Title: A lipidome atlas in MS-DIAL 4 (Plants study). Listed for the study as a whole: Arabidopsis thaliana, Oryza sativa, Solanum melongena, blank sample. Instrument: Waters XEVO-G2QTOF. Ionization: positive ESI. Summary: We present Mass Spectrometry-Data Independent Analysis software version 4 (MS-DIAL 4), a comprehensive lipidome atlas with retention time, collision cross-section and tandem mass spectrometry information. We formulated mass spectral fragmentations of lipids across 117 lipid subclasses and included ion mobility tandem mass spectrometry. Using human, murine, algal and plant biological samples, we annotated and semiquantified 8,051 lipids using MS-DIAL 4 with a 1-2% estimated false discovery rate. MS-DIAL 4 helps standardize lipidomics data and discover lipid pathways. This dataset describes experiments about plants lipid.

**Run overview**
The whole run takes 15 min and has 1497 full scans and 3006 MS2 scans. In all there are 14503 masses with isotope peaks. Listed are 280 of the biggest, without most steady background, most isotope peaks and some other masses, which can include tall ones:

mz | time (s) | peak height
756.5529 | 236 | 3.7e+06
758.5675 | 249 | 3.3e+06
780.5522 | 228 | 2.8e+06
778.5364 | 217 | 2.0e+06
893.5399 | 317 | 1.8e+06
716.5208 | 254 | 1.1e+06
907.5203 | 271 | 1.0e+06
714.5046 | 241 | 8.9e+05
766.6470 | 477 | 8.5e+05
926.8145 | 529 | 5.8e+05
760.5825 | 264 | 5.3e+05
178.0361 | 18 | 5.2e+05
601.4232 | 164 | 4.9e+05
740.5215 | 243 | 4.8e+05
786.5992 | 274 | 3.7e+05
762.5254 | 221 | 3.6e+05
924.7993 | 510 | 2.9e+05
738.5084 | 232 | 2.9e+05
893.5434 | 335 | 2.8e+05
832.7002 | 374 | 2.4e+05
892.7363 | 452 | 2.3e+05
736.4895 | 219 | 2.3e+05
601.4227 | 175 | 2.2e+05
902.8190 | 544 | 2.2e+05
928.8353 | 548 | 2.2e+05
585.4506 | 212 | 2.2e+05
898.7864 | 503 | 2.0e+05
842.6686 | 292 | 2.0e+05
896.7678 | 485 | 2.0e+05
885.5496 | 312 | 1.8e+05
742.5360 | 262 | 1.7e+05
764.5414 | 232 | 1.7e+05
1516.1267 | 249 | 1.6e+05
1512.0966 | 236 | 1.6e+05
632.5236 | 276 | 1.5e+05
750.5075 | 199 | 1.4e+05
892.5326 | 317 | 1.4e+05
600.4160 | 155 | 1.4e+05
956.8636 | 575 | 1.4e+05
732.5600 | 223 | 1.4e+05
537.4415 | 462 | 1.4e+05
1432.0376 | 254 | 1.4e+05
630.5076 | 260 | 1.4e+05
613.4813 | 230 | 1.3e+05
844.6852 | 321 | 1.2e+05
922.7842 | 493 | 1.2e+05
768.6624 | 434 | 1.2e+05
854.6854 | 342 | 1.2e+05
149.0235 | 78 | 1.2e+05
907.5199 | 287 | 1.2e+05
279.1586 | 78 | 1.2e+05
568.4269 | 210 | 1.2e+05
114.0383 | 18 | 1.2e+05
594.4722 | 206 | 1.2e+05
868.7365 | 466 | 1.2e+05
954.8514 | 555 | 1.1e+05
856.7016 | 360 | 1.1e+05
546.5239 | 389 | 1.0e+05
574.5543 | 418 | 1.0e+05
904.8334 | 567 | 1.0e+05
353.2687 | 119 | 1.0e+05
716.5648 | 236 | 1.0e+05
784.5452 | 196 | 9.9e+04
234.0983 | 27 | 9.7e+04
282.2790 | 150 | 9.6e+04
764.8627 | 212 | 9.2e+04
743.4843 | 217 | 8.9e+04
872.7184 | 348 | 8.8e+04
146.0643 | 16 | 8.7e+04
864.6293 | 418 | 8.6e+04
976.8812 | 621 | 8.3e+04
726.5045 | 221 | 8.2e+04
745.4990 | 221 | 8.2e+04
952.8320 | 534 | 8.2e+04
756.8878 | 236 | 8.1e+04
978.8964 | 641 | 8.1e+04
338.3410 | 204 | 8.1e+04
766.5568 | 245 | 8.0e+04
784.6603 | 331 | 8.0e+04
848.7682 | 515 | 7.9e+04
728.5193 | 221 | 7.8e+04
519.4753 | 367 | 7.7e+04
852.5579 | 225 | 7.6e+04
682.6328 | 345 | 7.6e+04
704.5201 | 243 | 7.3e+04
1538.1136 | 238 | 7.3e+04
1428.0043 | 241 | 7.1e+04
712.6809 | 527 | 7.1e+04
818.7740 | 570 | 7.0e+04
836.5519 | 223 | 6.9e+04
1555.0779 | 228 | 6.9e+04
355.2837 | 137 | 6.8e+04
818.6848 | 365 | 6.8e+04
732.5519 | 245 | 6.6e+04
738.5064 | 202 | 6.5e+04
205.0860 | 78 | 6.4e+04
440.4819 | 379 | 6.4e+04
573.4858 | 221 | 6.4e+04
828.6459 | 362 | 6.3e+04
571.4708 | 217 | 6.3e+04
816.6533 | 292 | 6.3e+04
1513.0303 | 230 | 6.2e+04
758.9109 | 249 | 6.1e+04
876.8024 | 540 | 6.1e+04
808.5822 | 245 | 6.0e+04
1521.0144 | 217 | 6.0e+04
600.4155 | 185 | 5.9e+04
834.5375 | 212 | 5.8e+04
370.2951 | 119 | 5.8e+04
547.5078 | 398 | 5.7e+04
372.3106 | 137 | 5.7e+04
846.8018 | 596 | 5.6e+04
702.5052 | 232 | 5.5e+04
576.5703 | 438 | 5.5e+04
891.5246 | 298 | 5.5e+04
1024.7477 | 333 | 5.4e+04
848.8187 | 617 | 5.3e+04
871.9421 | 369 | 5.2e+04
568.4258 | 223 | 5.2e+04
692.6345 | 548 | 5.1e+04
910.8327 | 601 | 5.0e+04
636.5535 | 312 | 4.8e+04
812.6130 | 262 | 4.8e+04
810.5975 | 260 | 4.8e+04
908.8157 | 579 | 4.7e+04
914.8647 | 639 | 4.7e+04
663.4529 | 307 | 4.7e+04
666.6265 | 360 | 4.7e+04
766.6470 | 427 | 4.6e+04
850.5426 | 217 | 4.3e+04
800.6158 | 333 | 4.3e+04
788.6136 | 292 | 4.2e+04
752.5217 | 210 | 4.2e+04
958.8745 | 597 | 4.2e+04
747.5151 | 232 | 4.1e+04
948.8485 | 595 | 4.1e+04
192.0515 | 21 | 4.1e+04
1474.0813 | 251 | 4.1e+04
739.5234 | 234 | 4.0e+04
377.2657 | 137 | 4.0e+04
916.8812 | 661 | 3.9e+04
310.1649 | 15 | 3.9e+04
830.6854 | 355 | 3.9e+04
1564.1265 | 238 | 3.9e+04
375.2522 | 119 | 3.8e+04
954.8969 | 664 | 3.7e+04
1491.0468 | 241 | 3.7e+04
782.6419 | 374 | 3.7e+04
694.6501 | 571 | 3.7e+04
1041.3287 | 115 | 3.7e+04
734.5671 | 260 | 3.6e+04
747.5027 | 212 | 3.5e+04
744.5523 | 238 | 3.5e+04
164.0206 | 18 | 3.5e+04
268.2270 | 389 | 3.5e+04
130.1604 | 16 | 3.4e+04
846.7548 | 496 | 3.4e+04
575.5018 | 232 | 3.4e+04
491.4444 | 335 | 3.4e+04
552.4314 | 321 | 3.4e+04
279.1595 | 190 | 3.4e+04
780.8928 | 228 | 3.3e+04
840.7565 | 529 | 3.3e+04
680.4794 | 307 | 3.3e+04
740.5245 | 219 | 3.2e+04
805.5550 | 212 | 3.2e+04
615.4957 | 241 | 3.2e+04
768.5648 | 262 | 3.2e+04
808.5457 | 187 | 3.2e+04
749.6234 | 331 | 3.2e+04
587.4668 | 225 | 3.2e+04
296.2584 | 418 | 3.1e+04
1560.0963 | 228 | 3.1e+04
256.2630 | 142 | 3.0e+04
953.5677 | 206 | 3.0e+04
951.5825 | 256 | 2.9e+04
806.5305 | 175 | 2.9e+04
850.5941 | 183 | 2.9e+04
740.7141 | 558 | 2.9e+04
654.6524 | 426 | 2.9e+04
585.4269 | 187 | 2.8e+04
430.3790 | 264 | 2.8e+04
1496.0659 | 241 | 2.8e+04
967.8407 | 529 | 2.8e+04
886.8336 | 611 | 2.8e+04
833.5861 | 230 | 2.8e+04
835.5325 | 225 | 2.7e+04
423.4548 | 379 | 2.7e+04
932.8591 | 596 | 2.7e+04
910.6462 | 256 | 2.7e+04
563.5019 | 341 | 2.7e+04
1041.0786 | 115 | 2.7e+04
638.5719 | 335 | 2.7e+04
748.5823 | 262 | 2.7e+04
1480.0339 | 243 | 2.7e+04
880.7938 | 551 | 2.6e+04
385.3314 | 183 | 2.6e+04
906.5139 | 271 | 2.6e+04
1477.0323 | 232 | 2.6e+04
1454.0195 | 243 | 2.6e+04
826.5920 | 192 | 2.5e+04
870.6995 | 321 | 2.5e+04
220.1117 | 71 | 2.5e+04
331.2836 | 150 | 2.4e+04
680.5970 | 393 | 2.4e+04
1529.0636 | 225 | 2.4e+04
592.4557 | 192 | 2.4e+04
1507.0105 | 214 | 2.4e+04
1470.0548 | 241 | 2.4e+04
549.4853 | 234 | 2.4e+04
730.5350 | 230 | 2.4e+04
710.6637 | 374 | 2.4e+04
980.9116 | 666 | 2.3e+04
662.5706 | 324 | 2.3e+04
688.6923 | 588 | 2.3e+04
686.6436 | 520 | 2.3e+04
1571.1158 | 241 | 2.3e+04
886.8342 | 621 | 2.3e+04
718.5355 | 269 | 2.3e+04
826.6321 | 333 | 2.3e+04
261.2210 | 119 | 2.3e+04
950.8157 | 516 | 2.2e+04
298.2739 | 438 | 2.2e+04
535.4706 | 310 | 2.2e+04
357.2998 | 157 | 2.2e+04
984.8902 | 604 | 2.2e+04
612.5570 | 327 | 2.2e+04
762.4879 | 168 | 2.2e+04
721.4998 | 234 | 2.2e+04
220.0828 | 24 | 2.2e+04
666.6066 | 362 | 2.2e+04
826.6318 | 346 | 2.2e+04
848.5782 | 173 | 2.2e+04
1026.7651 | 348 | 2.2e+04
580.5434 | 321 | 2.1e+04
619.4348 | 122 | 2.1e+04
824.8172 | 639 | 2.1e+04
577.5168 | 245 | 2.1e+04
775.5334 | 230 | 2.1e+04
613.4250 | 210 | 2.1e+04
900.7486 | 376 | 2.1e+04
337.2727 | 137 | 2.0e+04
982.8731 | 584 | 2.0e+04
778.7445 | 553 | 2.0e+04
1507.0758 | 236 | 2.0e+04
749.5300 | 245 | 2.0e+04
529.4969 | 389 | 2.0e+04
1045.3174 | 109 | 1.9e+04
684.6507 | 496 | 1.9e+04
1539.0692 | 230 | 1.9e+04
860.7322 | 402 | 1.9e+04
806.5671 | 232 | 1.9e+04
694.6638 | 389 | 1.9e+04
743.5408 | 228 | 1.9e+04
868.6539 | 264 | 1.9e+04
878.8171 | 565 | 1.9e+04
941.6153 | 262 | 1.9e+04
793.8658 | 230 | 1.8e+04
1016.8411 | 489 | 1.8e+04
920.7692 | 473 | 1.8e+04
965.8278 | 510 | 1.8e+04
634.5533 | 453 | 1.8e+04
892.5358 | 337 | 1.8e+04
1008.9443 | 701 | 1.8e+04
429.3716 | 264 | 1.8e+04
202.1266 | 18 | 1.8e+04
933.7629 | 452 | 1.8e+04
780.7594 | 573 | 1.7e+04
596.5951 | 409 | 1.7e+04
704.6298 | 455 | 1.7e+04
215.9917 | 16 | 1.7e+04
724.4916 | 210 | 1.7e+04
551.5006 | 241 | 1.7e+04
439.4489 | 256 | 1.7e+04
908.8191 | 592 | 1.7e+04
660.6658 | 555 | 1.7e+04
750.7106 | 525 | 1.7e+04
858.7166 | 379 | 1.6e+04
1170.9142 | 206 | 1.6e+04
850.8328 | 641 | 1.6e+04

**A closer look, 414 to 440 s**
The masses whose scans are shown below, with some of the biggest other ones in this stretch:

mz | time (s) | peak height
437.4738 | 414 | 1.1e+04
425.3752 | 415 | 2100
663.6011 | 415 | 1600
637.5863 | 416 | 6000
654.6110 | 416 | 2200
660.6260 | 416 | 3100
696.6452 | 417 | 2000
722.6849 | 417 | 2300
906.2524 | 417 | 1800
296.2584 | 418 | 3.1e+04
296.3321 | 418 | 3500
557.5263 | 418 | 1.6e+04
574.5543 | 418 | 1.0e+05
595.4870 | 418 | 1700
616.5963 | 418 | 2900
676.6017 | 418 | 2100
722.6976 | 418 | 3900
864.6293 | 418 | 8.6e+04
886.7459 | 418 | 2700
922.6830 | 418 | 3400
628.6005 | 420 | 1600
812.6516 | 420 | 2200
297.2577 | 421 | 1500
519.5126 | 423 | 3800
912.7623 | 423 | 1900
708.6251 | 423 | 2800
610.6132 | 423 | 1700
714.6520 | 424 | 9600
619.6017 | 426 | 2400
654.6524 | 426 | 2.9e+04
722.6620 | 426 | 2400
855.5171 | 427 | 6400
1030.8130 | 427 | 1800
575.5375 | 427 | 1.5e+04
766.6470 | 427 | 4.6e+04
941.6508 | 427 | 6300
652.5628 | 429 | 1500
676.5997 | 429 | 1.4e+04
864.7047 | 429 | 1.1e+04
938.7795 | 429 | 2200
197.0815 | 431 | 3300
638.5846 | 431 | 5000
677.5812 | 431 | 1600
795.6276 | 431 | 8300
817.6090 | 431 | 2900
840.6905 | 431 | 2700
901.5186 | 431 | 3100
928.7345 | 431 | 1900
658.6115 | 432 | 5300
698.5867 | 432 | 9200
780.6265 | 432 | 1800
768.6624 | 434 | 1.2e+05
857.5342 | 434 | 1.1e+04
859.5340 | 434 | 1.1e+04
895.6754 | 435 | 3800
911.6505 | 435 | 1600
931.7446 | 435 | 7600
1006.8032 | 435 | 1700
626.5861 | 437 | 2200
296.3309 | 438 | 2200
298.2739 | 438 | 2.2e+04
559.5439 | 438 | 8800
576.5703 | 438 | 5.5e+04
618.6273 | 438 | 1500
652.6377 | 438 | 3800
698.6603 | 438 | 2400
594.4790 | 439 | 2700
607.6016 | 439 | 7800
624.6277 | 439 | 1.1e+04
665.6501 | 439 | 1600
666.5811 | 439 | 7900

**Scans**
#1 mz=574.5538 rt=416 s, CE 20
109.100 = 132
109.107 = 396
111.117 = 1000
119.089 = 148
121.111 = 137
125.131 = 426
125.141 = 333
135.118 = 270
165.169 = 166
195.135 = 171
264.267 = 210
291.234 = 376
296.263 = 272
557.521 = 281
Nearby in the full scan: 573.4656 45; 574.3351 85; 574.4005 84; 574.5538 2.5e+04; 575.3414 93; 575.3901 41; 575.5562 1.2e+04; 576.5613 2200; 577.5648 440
Ion formula probably C38H72NO2+.

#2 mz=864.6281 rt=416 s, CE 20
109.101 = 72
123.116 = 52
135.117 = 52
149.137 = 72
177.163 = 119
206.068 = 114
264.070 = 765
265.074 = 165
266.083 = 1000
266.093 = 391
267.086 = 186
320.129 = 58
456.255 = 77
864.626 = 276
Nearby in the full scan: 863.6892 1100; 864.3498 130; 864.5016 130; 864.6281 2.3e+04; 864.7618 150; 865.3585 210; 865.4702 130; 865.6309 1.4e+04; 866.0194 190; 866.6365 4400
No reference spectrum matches. No confident formula. Fragments with one fitting formula: 109.101 C8H13+.

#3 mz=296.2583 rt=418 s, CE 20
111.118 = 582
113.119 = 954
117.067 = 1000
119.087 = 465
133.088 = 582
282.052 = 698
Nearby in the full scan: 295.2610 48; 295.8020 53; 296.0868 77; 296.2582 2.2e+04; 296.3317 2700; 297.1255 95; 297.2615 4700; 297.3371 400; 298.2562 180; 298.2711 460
Ion formula probably C18H34NO2+. Possibly formed in the source.

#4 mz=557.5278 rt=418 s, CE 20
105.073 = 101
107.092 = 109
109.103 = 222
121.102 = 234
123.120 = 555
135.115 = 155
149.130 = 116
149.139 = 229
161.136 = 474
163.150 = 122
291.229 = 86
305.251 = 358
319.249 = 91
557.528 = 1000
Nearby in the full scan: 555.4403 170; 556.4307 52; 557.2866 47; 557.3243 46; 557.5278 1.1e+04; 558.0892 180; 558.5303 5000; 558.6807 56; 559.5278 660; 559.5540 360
Elutes with scan 1, and the two masses fit one molecule, C38H68O2, as [M+NH4]+ there and [M+H]+ here. That would make the ion C38H69O2+.

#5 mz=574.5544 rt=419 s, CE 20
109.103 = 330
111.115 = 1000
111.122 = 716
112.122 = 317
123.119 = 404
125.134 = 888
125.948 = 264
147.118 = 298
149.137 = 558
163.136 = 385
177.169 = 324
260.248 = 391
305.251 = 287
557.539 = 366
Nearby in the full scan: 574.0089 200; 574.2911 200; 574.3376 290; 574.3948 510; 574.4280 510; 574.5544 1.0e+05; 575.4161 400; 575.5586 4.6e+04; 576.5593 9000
Ion formula probably C38H72NO2+. Some main peaks are unassigned, so the spectrum may be mixed.

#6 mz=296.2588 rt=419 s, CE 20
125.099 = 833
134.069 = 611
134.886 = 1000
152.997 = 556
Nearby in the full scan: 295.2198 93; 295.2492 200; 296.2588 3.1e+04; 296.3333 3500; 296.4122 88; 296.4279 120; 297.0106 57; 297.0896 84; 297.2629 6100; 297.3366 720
Ion formula probably C18H34NO2+. Possibly formed in the source. Some main peaks are unassigned, so the spectrum may be mixed.

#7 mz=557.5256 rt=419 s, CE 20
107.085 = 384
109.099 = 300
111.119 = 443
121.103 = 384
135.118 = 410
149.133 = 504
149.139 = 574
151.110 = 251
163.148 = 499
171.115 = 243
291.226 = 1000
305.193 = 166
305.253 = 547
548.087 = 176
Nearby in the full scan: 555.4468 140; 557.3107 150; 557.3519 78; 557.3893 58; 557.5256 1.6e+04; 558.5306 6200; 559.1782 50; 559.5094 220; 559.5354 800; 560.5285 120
Comes out with scan 1, and together they fit one molecule, C38H68O2, as [M+NH4]+ there and [M+H]+ here. That would make the ion C38H69O2+.

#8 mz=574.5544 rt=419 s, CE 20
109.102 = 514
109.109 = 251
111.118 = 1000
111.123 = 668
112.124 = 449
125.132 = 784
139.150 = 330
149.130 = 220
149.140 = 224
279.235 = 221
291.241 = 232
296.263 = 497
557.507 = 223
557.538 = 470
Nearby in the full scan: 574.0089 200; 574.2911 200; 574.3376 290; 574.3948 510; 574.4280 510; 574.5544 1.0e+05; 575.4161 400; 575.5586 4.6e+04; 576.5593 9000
Ion formula probably C38H72NO2+. A better scan would help confirm this. Some main peaks are unassigned, so the spectrum may be mixed.

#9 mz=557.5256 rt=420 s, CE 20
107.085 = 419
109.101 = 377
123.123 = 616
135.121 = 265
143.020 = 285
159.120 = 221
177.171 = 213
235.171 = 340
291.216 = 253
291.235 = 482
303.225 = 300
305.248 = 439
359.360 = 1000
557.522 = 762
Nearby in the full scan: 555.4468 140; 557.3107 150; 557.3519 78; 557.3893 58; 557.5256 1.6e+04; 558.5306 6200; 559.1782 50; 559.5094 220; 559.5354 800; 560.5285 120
Comes out with scan 1, and together they fit one molecule, C38H68O2, as [M+NH4]+ there and [M+H]+ here. From this scan alone: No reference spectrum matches. No confident formula. Fragments with one fitting formula: 109.101 C8H13+, 107.085 C8H11+.

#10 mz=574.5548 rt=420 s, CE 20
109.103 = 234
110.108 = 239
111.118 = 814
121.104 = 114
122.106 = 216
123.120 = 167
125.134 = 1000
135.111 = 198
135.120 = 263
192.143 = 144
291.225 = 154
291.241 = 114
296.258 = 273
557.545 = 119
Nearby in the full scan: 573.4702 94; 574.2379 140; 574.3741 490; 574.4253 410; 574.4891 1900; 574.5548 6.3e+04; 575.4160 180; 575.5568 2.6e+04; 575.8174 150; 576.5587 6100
Ion formula probably C38H72NO2+. Some main peaks are unassigned, so the spectrum may be mixed.

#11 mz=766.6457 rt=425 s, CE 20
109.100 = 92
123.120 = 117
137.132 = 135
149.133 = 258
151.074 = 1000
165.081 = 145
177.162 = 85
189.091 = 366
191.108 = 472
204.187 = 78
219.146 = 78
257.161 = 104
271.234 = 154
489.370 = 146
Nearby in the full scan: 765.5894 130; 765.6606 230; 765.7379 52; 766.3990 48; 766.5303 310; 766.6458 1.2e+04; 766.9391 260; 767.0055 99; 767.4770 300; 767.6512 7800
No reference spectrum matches. No confident formula. Fragments with one fitting formula: 149.133 C11H17+.

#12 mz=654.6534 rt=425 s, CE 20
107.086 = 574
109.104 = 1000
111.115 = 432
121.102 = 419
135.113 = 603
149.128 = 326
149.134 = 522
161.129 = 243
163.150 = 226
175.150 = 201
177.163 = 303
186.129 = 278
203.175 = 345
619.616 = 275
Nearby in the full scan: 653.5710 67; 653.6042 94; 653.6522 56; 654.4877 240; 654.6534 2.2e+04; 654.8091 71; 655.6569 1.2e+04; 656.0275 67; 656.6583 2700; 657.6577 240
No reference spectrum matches. No confident formula. Mass differences fit H2O + NH3 to 619.616. Fragments with one fitting formula: 149.128 C6H17N2O2+, 107.086 C8H11+.

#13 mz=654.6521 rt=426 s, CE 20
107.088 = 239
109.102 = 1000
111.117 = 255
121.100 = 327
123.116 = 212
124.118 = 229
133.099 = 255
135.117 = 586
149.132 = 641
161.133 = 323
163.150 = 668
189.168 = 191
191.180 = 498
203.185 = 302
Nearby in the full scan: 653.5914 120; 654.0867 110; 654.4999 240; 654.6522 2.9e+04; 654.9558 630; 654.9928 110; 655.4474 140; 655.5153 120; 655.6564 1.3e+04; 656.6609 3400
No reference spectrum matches. No confident formula. Fragments with one fitting formula: 161.133 C12H17+, 149.132 C11H17+, 123.116 C9H15+, 111.117 C8H15+, 109.102 C8H13+.

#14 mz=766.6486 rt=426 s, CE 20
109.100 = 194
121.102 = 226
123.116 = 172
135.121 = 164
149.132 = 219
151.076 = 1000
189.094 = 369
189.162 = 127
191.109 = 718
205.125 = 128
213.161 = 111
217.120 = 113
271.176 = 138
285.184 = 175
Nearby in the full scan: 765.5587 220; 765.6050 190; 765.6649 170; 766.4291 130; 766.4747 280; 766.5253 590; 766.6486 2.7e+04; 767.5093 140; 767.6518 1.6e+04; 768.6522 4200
Ion formula probably C53H84NO2+.
Ranked candidates for C53H80O2 [M+NH4]+: Plastoquinone, CC(C)=CCCC(C)=CCCC(C)=CCCC(C)=CCCC(C)=CCCC(C)=CCCC(C)=CCCC(C)=CCCC(C)=CCC1=CC(=O)C(C)=C(C)C1=O, p=15% | not listed, p=85%
Peaks: m/z 285.184 C19H25O2+ | m/z 189.162 C14H21+ | m/z 151.076 C9H11O2+ | m/z 149.132 C11H17+ | m/z 123.116 C9H15+ | m/z 109.100 C8H13+

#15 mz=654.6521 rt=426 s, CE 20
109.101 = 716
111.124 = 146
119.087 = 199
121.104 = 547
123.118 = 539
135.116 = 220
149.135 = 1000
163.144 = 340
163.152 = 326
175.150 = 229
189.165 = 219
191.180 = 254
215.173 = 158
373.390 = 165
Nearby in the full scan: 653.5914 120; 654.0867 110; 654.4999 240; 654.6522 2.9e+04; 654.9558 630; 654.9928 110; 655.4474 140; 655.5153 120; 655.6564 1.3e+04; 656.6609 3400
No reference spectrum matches. No confident formula. Fragments with one fitting formula: 119.087 C9H11+, 109.101 C8H13+.

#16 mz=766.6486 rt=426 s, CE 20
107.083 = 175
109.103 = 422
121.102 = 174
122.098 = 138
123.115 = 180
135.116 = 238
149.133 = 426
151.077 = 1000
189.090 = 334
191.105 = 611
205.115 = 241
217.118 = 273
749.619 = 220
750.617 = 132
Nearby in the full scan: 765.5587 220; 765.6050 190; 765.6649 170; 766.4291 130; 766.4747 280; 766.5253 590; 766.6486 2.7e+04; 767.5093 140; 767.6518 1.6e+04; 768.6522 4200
Ion formula probably C53H84NO2+.

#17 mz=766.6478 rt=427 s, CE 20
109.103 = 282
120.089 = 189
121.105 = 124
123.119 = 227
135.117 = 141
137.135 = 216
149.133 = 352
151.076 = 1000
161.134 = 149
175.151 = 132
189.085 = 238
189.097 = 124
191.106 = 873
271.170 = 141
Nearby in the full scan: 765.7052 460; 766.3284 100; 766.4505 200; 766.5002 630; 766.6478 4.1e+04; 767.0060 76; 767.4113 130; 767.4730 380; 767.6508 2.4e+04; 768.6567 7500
Ion formula probably C53H84NO2+. Class: Prenol lipids.
Ranked candidates for C53H80O2 [M+NH4]+: Plastoquinone, CC(C)=CCCC(C)=CCCC(C)=CCCC(C)=CCCC(C)=CCCC(C)=CCCC(C)=CCCC(C)=CCCC(C)=CCC1=CC(=O)C(C)=C(C)C1=O, p=30% | not listed, p=70%
Peaks: m/z 271.170 C18H23O2+ | m/z 191.106 C12H15O2+ | m/z 161.134 C12H17+ | m/z 151.076 C9H11O2+ | m/z 149.133 C11H17+

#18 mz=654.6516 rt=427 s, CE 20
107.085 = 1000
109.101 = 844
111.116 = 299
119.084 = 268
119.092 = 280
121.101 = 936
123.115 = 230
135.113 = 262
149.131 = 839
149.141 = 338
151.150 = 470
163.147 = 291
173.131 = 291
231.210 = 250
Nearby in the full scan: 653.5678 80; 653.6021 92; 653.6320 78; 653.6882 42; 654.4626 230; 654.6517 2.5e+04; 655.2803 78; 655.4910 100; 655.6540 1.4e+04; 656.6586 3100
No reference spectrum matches. Candidate ion formulas, none certain: C45H84NO+ 0.35. Fragments with one fitting formula: 149.141 C5H17N4O+, 111.116 C8H15+, 109.101 C8H13+, 107.085 C8H11+.

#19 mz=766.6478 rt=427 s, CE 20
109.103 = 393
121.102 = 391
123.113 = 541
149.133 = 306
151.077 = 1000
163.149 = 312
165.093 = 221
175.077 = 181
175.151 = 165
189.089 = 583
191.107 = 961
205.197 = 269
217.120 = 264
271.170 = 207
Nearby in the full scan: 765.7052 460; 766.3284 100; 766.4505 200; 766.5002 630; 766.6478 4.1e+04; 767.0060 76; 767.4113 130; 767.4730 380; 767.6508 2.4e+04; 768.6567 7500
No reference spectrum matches. No confident formula. Fragments with one fitting formula: 163.149 C12H19+, 149.133 C11H17+.

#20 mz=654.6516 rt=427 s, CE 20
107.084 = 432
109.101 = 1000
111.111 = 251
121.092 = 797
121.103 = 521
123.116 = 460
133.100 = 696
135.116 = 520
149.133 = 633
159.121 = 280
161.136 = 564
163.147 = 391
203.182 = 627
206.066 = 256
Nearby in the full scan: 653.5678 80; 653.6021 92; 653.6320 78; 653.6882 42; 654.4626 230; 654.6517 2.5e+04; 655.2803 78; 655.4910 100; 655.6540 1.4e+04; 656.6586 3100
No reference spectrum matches. No confident formula. Fragments with one fitting formula: 149.133 C11H17+, 109.101 C8H13+.

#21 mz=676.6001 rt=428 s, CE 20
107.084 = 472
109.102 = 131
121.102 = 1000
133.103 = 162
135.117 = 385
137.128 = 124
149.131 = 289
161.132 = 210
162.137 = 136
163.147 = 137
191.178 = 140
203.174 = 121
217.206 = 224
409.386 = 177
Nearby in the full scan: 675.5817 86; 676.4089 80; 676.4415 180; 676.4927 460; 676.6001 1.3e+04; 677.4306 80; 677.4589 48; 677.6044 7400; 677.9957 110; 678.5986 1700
Ion formula probably C46H78NO2+. A better scan would help confirm this.
Peaks: m/z 409.386 C30H49+ | m/z 191.178 C14H23+ | m/z 163.147 C12H19+ | m/z 161.132 C12H17+ | m/z 109.102 C8H13+

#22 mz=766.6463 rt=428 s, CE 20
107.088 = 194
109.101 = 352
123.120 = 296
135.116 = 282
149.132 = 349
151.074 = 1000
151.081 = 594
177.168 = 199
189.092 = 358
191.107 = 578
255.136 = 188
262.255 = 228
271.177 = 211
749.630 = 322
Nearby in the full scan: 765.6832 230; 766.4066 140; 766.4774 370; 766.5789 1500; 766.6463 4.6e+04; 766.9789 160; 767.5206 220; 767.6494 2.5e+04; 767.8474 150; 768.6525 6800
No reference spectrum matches. No confident formula. Fragments with one fitting formula: 149.132 C11H17+, 109.101 C8H13+.

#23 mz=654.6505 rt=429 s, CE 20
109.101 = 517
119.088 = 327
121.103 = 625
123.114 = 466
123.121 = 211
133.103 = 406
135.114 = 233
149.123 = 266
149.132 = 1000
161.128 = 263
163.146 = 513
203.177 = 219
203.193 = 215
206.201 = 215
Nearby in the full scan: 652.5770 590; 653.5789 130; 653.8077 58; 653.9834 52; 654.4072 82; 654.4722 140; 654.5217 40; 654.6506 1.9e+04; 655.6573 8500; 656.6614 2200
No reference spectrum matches. No confident formula. Fragments with one fitting formula: 149.132 C11H17+, 109.101 C8H13+.

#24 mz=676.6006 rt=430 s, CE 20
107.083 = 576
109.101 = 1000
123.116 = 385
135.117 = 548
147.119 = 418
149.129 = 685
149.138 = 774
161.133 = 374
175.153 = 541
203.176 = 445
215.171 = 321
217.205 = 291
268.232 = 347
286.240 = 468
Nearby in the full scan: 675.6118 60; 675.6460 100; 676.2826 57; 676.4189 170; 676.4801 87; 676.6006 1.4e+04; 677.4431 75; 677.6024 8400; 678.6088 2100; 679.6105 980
Ion formula probably C46H78NO2+. A better scan would help confirm this. Some main peaks are unassigned, so the spectrum may be mixed.

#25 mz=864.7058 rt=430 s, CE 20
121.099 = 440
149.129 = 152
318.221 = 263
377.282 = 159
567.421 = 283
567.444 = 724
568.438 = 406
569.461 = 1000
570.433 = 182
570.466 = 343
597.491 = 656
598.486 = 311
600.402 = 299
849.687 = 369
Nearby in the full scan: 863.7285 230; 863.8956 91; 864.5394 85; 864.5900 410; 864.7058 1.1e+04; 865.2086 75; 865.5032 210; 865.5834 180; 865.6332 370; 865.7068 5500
Composition C55H94NO6+; not identified further. Class: Glycerolipids.
Peaks: m/z 598.486 C38H64NO4+ | m/z 597.491 C39H65O4+ | m/z 568.438 C36H58NO4+ | m/z 567.444 C37H59O4+ | m/z 377.282 C27H37O+ | m/z 318.221 C23H28N+

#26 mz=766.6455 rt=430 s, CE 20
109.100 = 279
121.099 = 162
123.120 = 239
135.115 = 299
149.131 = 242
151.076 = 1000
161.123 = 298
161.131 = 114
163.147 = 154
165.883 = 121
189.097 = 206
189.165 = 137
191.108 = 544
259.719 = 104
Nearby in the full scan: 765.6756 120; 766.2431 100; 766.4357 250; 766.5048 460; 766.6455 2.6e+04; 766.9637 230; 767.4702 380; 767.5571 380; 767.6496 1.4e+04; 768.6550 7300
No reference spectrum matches. No confident formula.

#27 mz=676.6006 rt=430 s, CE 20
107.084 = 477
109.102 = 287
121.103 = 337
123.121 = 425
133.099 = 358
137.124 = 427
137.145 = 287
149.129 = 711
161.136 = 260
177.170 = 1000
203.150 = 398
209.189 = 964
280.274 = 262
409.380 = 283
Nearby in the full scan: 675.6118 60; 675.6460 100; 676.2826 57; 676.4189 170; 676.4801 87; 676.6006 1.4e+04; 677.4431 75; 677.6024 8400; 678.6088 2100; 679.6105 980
Ion formula probably C46H78NO2+. A better scan would help confirm this. Some main peaks are unassigned, so the spectrum may be mixed.

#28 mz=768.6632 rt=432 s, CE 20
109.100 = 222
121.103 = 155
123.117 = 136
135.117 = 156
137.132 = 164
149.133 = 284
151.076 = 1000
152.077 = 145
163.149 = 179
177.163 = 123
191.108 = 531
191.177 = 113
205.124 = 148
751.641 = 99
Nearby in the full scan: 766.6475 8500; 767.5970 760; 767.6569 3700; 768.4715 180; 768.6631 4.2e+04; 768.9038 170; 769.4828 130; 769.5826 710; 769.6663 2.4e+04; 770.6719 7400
Ion C53H86NO2+, likely [M+NH4]+ of C53H82O2; structure open. Class: Prenol lipids.
Ranked candidates for C53H82O2 [M+NH4]+: plastochromanol 8, CC(C)=CCCC(C)=CCCC(C)=CCCC(C)=CCCC(C)=CCCC(C)=CCCC(C)=CCCC(C)=CCCC1(C)CCc2cc(O)c(C)c(C)c2O1, p=29% | plastoquinol-9, CC(C)=CCCC(C)=CCCC(C)=CCCC(C)=CCCC(C)=CCCC(C)=CCCC(C)=CCCC(C)=CCCC(C)=CCc1cc(O)c(C)c(C)c1O, p=12% | not listed, p=59%
Peaks: m/z 751.641 C53H83O2+ (NH3 lost) | m/z 177.163 C13H21+ | m/z 163.149 C12H19+ | m/z 151.076 C9H11O2+ | m/z 149.133 C11H17+ | m/z 137.132 C10H17+ | m/z 123.117 C9H15+ | m/z 109.100 C8H13+

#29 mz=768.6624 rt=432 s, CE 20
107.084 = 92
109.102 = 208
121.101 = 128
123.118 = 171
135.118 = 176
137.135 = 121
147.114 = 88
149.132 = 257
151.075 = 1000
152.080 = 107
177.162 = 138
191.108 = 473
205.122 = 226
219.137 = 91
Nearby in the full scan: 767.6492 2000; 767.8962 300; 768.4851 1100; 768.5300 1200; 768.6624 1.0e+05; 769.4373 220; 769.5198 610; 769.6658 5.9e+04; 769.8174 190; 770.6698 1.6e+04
Ion C53H86NO2+, likely [M+NH4]+ of C53H82O2; structure open. Class: Prenol lipids.
Ranked candidates for C53H82O2 [M+NH4]+: plastochromanol 8, CC(C)=CCCC(C)=CCCC(C)=CCCC(C)=CCCC(C)=CCCC(C)=CCCC(C)=CCCC(C)=CCCC1(C)CCc2cc(O)c(C)c(C)c2O1, p=29% | plastoquinol-9, CC(C)=CCCC(C)=CCCC(C)=CCCC(C)=CCCC(C)=CCCC(C)=CCCC(C)=CCCC(C)=CCCC(C)=CCc1cc(O)c(C)c(C)c1O, p=12% | not listed, p=59%
Peaks: m/z 219.137 C14H19O2+ | m/z 205.122 C13H17O2+ | m/z 177.162 C13H21+ | m/z 151.075 C9H11O2+ | m/z 149.132 C11H17+ | m/z 109.102 C8H13+

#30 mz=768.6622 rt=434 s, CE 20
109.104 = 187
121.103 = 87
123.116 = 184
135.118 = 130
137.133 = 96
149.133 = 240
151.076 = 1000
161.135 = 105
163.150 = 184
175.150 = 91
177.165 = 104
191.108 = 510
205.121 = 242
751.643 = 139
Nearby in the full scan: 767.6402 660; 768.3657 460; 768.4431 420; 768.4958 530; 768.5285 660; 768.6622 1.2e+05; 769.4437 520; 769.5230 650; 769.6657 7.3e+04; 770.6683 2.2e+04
Ion C53H86NO2+, likely [M+NH4]+ of C53H82O2; structure open. Class: Prenol lipids.
Ranked candidates for C53H82O2 [M+NH4]+: plastochromanol 8, CC(C)=CCCC(C)=CCCC(C)=CCCC(C)=CCCC(C)=CCCC(C)=CCCC(C)=CCCC(C)=CCCC1(C)CCc2cc(O)c(C)c(C)c2O1, p=29% | plastoquinol-9, CC(C)=CCCC(C)=CCCC(C)=CCCC(C)=CCCC(C)=CCCC(C)=CCCC(C)=CCCC(C)=CCCC(C)=CCc1cc(O)c(C)c(C)c1O, p=12% | not listed, p=59%
Peaks: m/z 751.643 C53H83O2+ (NH3 lost) | m/z 205.121 C13H17O2+ | m/z 191.108 C12H15O2+ | m/z 151.076 C9H11O2+ | m/z 149.133 C11H17+ | m/z 137.133 C10H17+ | m/z 123.116 C9H15+

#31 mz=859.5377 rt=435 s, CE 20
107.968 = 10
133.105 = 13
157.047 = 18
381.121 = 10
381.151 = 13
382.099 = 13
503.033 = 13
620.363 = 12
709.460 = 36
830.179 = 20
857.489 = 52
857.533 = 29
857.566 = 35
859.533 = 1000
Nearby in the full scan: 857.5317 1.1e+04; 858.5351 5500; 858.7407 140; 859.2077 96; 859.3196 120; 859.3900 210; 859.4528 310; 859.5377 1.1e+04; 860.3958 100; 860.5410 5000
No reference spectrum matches. No confident formula.

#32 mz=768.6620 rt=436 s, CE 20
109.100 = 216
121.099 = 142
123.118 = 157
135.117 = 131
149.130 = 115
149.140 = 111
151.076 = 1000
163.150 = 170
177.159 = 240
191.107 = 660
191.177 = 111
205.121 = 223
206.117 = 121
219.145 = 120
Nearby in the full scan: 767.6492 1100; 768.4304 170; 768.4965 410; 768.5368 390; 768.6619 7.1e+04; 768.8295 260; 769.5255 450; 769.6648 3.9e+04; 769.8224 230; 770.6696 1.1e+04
Ion formula probably C53H86NO2+.
Peaks: m/z 206.117 C12H16NO2+ | m/z 205.121 C13H17O2+ | m/z 191.107 C12H15O2+ | m/z 151.076 C9H11O2+ | m/z 109.100 C8H13+

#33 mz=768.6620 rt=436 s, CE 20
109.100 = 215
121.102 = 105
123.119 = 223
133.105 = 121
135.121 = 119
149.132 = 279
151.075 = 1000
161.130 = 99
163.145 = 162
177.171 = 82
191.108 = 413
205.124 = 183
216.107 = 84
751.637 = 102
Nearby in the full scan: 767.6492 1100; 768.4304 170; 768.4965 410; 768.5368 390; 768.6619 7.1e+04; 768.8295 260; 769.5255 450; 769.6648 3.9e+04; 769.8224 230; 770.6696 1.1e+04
Ion formula probably C53H86NO2+.
Peaks: m/z 751.637 C53H83O2+ (NH3 lost) | m/z 191.108 C12H15O2+ | m/z 151.075 C9H11O2+ | m/z 149.132 C11H17+

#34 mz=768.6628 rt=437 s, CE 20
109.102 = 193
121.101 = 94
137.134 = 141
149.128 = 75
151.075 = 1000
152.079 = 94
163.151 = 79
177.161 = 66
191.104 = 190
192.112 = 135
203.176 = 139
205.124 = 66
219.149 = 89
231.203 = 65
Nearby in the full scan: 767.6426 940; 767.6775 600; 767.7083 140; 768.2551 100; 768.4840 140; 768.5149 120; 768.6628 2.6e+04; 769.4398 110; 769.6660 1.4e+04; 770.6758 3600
Ion C53H86NO2+, likely [M+NH4]+ of C53H82O2; structure open. A better scan would help confirm this.
Ranked candidates for C53H82O2 [M+NH4]+: plastoquinol-9, CC(C)=CCCC(C)=CCCC(C)=CCCC(C)=CCCC(C)=CCCC(C)=CCCC(C)=CCCC(C)=CCCC(C)=CCc1cc(O)c(C)c(C)c1O, p=16% | plastochromanol 8, CC(C)=CCCC(C)=CCCC(C)=CCCC(C)=CCCC(C)=CCCC(C)=CCCC(C)=CCCC(C)=CCCC1(C)CCc2cc(O)c(C)c(C)c2O1, p=4% | not listed, p=80%
Peaks: m/z 151.075 C9H11O2+ | m/z 109.102 C8H13+

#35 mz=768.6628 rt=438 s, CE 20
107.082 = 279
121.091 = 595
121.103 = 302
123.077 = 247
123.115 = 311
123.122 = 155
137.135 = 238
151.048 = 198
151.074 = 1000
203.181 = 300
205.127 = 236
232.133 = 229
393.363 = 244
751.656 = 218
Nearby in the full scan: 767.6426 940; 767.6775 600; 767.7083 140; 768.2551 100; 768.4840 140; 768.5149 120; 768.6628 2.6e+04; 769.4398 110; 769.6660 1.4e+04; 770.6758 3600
Ion formula probably C53H86NO2+. Some main peaks are unassigned, so the spectrum may be mixed.

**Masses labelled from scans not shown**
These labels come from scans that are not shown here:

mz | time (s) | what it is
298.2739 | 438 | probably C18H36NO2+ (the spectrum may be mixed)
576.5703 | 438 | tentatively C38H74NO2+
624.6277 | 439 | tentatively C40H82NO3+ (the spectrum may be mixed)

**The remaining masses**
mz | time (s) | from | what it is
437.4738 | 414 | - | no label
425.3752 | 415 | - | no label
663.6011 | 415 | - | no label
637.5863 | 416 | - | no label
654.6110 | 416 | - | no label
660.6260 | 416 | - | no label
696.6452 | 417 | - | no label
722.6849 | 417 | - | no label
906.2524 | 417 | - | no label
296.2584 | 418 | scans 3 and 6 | tentatively C18H34NO2+
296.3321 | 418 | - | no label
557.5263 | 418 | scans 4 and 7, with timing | probably [M+H]+ of the molecule that gives 574.5543 (tentatively C38H68O2)
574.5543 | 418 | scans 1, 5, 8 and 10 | tentatively C38H72NO2+, which with 557.5263 and 595.4870 fits [M+NH4]+ of C38H68O2
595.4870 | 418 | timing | probably [M+K]+ of the molecule that gives 574.5543 (tentatively C38H68O2)
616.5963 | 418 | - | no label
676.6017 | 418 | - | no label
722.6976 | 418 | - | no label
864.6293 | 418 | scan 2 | no label
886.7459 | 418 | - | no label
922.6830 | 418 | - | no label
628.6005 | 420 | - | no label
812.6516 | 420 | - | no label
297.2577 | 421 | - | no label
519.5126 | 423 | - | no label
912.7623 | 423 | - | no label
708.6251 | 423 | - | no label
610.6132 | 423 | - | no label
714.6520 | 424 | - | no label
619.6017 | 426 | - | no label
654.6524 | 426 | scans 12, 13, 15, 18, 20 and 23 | no label
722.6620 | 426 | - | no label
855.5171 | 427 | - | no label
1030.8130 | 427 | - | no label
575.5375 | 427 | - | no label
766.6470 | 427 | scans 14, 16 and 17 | tentatively C53H84NO2+
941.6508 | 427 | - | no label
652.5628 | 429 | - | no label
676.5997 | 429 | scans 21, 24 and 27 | tentatively C46H78NO2+
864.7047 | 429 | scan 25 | C55H94NO6+
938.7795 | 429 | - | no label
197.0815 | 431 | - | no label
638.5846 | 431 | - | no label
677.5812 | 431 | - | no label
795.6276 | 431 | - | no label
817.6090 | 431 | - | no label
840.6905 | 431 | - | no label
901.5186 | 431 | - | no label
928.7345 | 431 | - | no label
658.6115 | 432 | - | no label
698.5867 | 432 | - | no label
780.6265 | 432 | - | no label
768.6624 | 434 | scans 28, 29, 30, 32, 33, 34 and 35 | probably C53H82O2 [M+NH4]+
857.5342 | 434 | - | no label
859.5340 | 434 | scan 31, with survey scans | probably an isotope peak of 857.5342
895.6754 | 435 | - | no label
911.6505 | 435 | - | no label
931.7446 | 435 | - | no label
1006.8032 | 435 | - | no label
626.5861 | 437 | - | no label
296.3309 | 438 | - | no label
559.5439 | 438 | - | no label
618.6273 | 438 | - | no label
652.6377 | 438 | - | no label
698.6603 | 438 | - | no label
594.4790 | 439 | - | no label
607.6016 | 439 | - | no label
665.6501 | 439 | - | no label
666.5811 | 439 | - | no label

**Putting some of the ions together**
- At 418 s, 3 masses probably come from one molecule, C38H68O2: 574.5543 [M+NH4]+, 557.5263 [M+H]+ and 595.4870 [M+K]+.